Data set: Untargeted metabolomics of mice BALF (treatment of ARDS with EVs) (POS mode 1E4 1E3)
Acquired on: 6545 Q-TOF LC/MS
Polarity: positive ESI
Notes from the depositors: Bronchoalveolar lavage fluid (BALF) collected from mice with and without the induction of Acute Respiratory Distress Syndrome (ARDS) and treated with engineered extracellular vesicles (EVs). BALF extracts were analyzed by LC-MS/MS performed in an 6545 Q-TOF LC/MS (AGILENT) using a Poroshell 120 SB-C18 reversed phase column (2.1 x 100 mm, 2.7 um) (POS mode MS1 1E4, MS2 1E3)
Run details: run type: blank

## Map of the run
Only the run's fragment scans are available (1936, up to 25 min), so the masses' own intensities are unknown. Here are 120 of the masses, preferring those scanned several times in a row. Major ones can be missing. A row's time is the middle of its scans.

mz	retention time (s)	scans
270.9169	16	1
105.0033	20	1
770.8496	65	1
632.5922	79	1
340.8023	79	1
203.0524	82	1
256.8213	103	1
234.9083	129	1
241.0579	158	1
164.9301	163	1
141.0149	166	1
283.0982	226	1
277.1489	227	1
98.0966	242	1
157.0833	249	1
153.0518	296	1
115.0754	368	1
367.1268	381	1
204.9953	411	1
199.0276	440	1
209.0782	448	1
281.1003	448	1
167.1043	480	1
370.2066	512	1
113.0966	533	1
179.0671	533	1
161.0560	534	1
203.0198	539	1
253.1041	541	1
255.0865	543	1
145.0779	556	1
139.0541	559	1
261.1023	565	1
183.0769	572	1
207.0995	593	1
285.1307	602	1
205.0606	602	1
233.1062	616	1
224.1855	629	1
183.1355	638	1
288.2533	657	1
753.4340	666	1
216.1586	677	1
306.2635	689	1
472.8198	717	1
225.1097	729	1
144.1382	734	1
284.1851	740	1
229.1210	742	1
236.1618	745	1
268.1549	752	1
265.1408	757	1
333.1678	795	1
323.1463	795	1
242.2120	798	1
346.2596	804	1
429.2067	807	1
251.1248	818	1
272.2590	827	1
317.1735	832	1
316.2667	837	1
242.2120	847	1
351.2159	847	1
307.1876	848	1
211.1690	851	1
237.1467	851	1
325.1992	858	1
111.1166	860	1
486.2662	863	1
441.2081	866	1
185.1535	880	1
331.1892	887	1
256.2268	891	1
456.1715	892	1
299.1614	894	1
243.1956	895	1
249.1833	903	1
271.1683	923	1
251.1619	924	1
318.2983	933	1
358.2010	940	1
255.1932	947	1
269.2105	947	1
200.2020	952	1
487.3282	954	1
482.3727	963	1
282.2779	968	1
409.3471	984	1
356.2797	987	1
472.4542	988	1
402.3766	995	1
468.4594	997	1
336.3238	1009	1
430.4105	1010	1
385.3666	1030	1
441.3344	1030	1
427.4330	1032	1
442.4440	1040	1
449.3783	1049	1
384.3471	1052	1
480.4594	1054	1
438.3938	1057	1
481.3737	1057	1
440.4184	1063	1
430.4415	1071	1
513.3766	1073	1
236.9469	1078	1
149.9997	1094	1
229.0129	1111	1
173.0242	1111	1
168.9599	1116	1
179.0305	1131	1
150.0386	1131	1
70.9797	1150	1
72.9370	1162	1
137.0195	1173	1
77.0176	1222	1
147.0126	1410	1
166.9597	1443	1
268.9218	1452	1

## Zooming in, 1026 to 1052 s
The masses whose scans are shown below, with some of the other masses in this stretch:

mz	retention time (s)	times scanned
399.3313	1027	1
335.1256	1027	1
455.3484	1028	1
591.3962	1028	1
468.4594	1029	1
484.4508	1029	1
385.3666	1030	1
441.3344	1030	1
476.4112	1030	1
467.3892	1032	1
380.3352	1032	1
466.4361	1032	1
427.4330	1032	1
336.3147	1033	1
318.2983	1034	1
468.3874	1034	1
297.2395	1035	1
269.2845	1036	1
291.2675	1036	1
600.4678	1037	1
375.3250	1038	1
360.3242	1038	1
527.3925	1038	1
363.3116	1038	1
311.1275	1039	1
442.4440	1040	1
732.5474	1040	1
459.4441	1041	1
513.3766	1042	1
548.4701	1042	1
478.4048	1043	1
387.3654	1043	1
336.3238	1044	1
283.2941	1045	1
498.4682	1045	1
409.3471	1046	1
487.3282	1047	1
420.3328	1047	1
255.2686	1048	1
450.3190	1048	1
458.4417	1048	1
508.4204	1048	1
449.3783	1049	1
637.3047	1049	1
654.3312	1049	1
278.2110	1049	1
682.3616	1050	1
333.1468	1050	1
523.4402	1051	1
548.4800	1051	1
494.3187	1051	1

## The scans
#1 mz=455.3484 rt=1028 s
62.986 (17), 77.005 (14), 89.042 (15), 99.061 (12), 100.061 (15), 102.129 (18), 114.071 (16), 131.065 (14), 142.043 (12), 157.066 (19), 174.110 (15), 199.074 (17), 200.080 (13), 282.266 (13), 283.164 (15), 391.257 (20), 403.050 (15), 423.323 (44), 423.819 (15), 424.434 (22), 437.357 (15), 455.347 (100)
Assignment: Losses from the precursor: CH4O to 423.323. Formula: undetermined. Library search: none.

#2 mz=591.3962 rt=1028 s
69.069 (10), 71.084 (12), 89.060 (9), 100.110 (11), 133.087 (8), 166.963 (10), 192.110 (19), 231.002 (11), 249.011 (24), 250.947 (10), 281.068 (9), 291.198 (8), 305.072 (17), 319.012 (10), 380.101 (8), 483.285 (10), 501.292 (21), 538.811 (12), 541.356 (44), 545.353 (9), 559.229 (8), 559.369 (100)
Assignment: Losses from the precursor: CH4O to 559.369. Formula: undetermined. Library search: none.

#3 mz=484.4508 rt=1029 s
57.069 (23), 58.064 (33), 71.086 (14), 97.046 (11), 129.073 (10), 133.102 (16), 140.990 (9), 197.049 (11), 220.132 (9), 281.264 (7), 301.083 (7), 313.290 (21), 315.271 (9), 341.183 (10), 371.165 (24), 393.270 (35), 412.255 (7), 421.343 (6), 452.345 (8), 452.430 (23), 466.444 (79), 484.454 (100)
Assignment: Ion formula probably C31H59NNaO+. This ion alone may not settle the call.

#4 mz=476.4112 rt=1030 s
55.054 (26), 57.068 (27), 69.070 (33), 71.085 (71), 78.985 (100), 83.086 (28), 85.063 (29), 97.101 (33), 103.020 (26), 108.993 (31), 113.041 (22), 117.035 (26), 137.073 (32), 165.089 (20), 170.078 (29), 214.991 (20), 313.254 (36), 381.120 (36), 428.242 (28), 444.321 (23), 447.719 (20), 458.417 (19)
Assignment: Formula: undetermined. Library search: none.

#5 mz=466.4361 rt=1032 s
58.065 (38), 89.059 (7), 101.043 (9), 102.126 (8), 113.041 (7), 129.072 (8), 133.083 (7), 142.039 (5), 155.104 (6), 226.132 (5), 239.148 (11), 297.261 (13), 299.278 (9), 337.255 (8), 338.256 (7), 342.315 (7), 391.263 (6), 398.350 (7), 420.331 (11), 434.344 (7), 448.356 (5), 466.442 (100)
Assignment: Formula: undetermined. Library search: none.

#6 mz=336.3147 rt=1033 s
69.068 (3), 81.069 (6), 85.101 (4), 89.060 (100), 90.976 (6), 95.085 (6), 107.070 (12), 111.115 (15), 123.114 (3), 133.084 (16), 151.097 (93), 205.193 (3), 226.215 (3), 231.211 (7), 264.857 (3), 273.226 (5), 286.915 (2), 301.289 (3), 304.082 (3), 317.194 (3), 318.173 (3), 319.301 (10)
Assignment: Formula: undetermined. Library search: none.

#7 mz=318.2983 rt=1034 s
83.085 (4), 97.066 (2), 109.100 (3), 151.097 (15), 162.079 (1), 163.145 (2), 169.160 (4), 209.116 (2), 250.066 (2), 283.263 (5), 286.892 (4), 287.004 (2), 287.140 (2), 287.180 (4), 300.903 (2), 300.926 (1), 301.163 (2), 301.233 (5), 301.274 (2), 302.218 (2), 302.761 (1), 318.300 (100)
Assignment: Losses from the precursor: H2O + NH3 to 283.263. Formula: undetermined. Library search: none.

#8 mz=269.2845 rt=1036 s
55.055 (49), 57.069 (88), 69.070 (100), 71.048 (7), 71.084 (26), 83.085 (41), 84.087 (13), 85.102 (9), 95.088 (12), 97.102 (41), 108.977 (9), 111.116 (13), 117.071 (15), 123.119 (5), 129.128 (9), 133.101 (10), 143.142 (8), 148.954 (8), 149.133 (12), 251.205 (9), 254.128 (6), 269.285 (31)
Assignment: Tentatively the lipid FOH 18:1 (C18H36O, [M+H]+).
Annotated peaks:
- 55.055: C4H7+
- 57.069: C4H9+
- 69.070: C5H9+
- 71.048: C4H7O+
- 71.084: C5H11+
- 83.085: C6H11+
- 85.102: C6H13+
- 97.102: C7H13+
- 111.116: C8H15+
- 129.128: C8H17O+
- 143.142: C9H19O+
- 269.285: C18H37O+ precursor

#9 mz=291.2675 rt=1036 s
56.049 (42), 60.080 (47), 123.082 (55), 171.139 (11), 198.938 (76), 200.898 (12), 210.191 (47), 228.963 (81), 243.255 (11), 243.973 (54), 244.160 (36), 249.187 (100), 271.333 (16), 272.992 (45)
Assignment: Comes out with scan 8, and the two masses fit one molecule, C18H36O, as [M+H]+ there and [M+Na]+ here. From this scan alone: Formula: undetermined. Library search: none.

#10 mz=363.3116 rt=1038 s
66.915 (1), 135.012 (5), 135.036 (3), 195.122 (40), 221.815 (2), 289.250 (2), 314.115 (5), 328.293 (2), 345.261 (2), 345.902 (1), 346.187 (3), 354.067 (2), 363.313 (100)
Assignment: Ion formula probably C20H43O5+. This ion alone may not settle the call.
Annotated peaks:
- 195.122: C8H19O5+
- 363.313: C20H43O5+ precursor

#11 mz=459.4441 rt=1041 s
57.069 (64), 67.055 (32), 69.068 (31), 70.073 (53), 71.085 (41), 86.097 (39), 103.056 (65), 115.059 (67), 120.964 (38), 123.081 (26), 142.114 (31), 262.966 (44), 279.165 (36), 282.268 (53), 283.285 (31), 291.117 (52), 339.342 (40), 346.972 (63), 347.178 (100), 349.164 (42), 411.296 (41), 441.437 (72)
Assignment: Formula: undetermined. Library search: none.

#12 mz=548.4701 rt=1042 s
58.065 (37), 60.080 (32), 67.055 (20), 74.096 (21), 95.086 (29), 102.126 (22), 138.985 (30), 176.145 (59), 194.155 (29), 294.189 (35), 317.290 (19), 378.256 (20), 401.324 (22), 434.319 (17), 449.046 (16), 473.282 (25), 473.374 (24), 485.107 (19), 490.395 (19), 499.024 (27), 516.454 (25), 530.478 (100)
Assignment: Formula: undetermined. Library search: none.

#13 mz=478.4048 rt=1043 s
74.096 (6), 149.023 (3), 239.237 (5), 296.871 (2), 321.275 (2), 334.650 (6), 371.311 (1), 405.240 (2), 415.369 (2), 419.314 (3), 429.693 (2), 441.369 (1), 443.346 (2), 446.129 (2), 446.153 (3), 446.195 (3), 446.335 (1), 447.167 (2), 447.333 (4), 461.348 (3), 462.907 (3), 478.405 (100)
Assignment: Formula: undetermined. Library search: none.

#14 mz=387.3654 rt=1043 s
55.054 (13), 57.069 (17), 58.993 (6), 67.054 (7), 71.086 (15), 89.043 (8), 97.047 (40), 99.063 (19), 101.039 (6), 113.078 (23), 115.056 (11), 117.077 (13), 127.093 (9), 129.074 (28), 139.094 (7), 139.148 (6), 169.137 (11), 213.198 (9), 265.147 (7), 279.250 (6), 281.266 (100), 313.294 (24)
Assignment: Formula: undetermined. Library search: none.

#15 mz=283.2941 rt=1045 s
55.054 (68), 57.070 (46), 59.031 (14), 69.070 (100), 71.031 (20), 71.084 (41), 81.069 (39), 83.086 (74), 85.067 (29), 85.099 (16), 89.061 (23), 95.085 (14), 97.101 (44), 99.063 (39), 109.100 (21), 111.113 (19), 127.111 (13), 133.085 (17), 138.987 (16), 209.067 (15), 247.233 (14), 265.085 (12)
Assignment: Formula: undetermined. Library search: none.

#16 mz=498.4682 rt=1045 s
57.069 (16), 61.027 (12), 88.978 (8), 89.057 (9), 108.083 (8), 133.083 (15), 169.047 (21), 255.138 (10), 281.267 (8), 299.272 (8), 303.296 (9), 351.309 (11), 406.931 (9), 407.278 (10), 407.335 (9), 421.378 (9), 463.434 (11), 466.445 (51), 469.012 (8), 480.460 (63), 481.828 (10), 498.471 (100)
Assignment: Formula: undetermined. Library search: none.

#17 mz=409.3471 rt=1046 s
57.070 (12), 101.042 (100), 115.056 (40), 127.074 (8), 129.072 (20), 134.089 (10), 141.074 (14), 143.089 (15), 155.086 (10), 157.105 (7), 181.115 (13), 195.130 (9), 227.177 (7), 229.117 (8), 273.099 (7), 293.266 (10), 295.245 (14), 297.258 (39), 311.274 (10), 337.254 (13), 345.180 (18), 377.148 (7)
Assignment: Formula: undetermined. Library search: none.

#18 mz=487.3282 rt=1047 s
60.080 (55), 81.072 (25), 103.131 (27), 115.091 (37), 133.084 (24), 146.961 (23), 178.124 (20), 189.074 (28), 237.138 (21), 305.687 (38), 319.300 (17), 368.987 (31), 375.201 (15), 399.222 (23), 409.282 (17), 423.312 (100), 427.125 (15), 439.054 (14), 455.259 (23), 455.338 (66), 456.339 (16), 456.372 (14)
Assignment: Losses from the precursor: CH2O2 + H2O to 423.312, C6H6 to 409.282. Formula: undetermined. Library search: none.

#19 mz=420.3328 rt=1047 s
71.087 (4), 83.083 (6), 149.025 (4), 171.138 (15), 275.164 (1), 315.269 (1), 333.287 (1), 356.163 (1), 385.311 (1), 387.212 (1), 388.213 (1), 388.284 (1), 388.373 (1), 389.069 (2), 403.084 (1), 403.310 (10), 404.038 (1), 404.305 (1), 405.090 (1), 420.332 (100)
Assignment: Tentatively Triethylene glycol bis(2-ethylhexanoate), CCCCC(CC)C(=O)OCCOCCOCCOC(=O)C(CC)CCCC (C22H42O6, [M+NH4]+).

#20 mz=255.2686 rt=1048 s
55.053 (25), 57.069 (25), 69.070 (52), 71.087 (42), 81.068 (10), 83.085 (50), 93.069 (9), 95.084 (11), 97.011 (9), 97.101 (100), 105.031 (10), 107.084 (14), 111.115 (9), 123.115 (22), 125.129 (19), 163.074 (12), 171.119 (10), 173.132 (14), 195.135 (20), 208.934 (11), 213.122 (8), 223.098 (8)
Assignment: The ion is C17H35O+.
Annotated peaks:
- 55.053: C4H7+
- 57.069: C4H9+
- 69.070: C5H9+
- 71.087: C5H11+
- 83.085: C6H11+
- 97.101: C7H13+

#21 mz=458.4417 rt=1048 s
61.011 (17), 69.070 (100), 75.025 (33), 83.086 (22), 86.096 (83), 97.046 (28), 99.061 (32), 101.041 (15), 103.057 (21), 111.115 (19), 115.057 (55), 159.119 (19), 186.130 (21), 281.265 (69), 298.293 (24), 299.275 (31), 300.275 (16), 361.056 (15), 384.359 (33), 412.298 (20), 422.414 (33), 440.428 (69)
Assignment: Losses from the precursor: H2O to 440.428. Formula: undetermined. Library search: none.

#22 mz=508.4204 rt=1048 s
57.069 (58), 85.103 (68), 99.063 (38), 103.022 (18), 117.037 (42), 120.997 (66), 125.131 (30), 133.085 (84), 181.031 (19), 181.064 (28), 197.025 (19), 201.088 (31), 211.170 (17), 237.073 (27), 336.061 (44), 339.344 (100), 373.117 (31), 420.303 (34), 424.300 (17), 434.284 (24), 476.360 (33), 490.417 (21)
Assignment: Ion formula probably C27H58NO7+. This ion alone may not settle the call. Some main peaks are unassigned, so the spectrum may be mixed.

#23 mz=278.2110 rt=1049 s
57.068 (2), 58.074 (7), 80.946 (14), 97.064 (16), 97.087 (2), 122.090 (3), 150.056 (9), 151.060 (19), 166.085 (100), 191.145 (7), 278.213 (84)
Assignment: Tentative formulas, best first: C17H28NO2+, score 0.63. Top candidate: [M+H]+ of C17H27NO2. Assuming C17H28NO2+: fragments: 166.085 C9H12NO2+, 150.056 C8H8NO2+, 97.064 C6H9O+. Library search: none.

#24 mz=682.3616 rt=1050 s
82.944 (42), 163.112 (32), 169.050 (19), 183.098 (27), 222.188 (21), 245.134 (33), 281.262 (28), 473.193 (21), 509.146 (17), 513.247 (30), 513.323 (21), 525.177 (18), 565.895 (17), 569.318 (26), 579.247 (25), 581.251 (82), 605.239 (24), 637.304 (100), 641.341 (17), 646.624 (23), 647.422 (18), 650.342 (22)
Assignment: Ion formula probably C39H48N5O6+.
Annotated peaks:
- 163.112: C11H15O+
- 183.098: C5H15N2O5+
- 245.134: C19H17+
- 473.193: C29H29O6+
- 525.177: C29H25N4O6+
- 579.247: C35H35N2O6+
- 637.304: C37H41N4O6+

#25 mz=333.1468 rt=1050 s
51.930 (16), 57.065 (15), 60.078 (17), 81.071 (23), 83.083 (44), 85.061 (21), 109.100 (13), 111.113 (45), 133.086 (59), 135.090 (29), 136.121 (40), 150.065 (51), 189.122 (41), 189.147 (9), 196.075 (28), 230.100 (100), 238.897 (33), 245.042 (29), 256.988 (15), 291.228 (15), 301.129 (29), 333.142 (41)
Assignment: The ion is C20H22NaO3+. This ion alone may not settle the call. Some main peaks are unassigned, so the spectrum may be mixed.

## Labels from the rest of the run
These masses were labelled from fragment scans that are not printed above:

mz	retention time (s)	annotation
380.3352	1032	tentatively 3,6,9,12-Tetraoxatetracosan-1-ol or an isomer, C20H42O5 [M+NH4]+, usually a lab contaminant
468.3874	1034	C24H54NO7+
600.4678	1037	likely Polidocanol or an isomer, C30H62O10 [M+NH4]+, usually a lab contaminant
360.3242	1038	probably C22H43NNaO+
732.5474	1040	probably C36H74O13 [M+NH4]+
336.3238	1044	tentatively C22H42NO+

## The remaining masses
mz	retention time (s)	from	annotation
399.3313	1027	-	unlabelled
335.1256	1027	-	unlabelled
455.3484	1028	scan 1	unlabelled
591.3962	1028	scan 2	unlabelled
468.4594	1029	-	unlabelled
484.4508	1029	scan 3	tentatively C31H59NNaO+
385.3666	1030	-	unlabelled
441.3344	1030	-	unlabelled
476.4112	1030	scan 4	unlabelled
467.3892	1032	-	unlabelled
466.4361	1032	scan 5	unlabelled
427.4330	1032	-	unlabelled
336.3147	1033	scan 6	unlabelled
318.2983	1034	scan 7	unlabelled
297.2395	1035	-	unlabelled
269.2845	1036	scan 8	tentatively FOH 18:1, C18H36O [M+H]+
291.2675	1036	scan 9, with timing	probably [M+Na]+ of the molecule that gives 269.2845 (tentatively FOH 18:1)
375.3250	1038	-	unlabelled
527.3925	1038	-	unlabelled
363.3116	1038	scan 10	tentatively C20H43O5+
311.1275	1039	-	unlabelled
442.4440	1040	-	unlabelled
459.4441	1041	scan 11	unlabelled
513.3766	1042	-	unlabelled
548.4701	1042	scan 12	unlabelled
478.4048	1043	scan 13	unlabelled
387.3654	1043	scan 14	unlabelled
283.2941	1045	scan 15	unlabelled
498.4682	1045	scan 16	unlabelled
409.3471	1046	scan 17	unlabelled
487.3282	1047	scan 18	unlabelled
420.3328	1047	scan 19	tentatively Triethylene glycol bis(2-ethylhexanoate), C22H42O6 [M+NH4]+, usually a lab contaminant
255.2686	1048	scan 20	C17H35O+
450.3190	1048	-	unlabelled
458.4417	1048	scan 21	unlabelled
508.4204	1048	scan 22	tentatively C27H58NO7+ (the spectrum may be mixed)
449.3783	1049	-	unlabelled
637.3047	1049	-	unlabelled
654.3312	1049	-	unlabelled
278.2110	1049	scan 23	unlabelled
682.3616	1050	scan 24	tentatively C39H48N5O6+
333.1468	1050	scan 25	probably C20H22NaO3+ (the spectrum may be mixed)
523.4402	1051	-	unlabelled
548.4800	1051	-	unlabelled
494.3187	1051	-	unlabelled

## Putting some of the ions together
- At 1036 s, 2 masses probably come from one molecule, tentatively FOH 18:1 (C18H36O): 269.2845 [M+H]+ and 291.2675 [M+Na]+.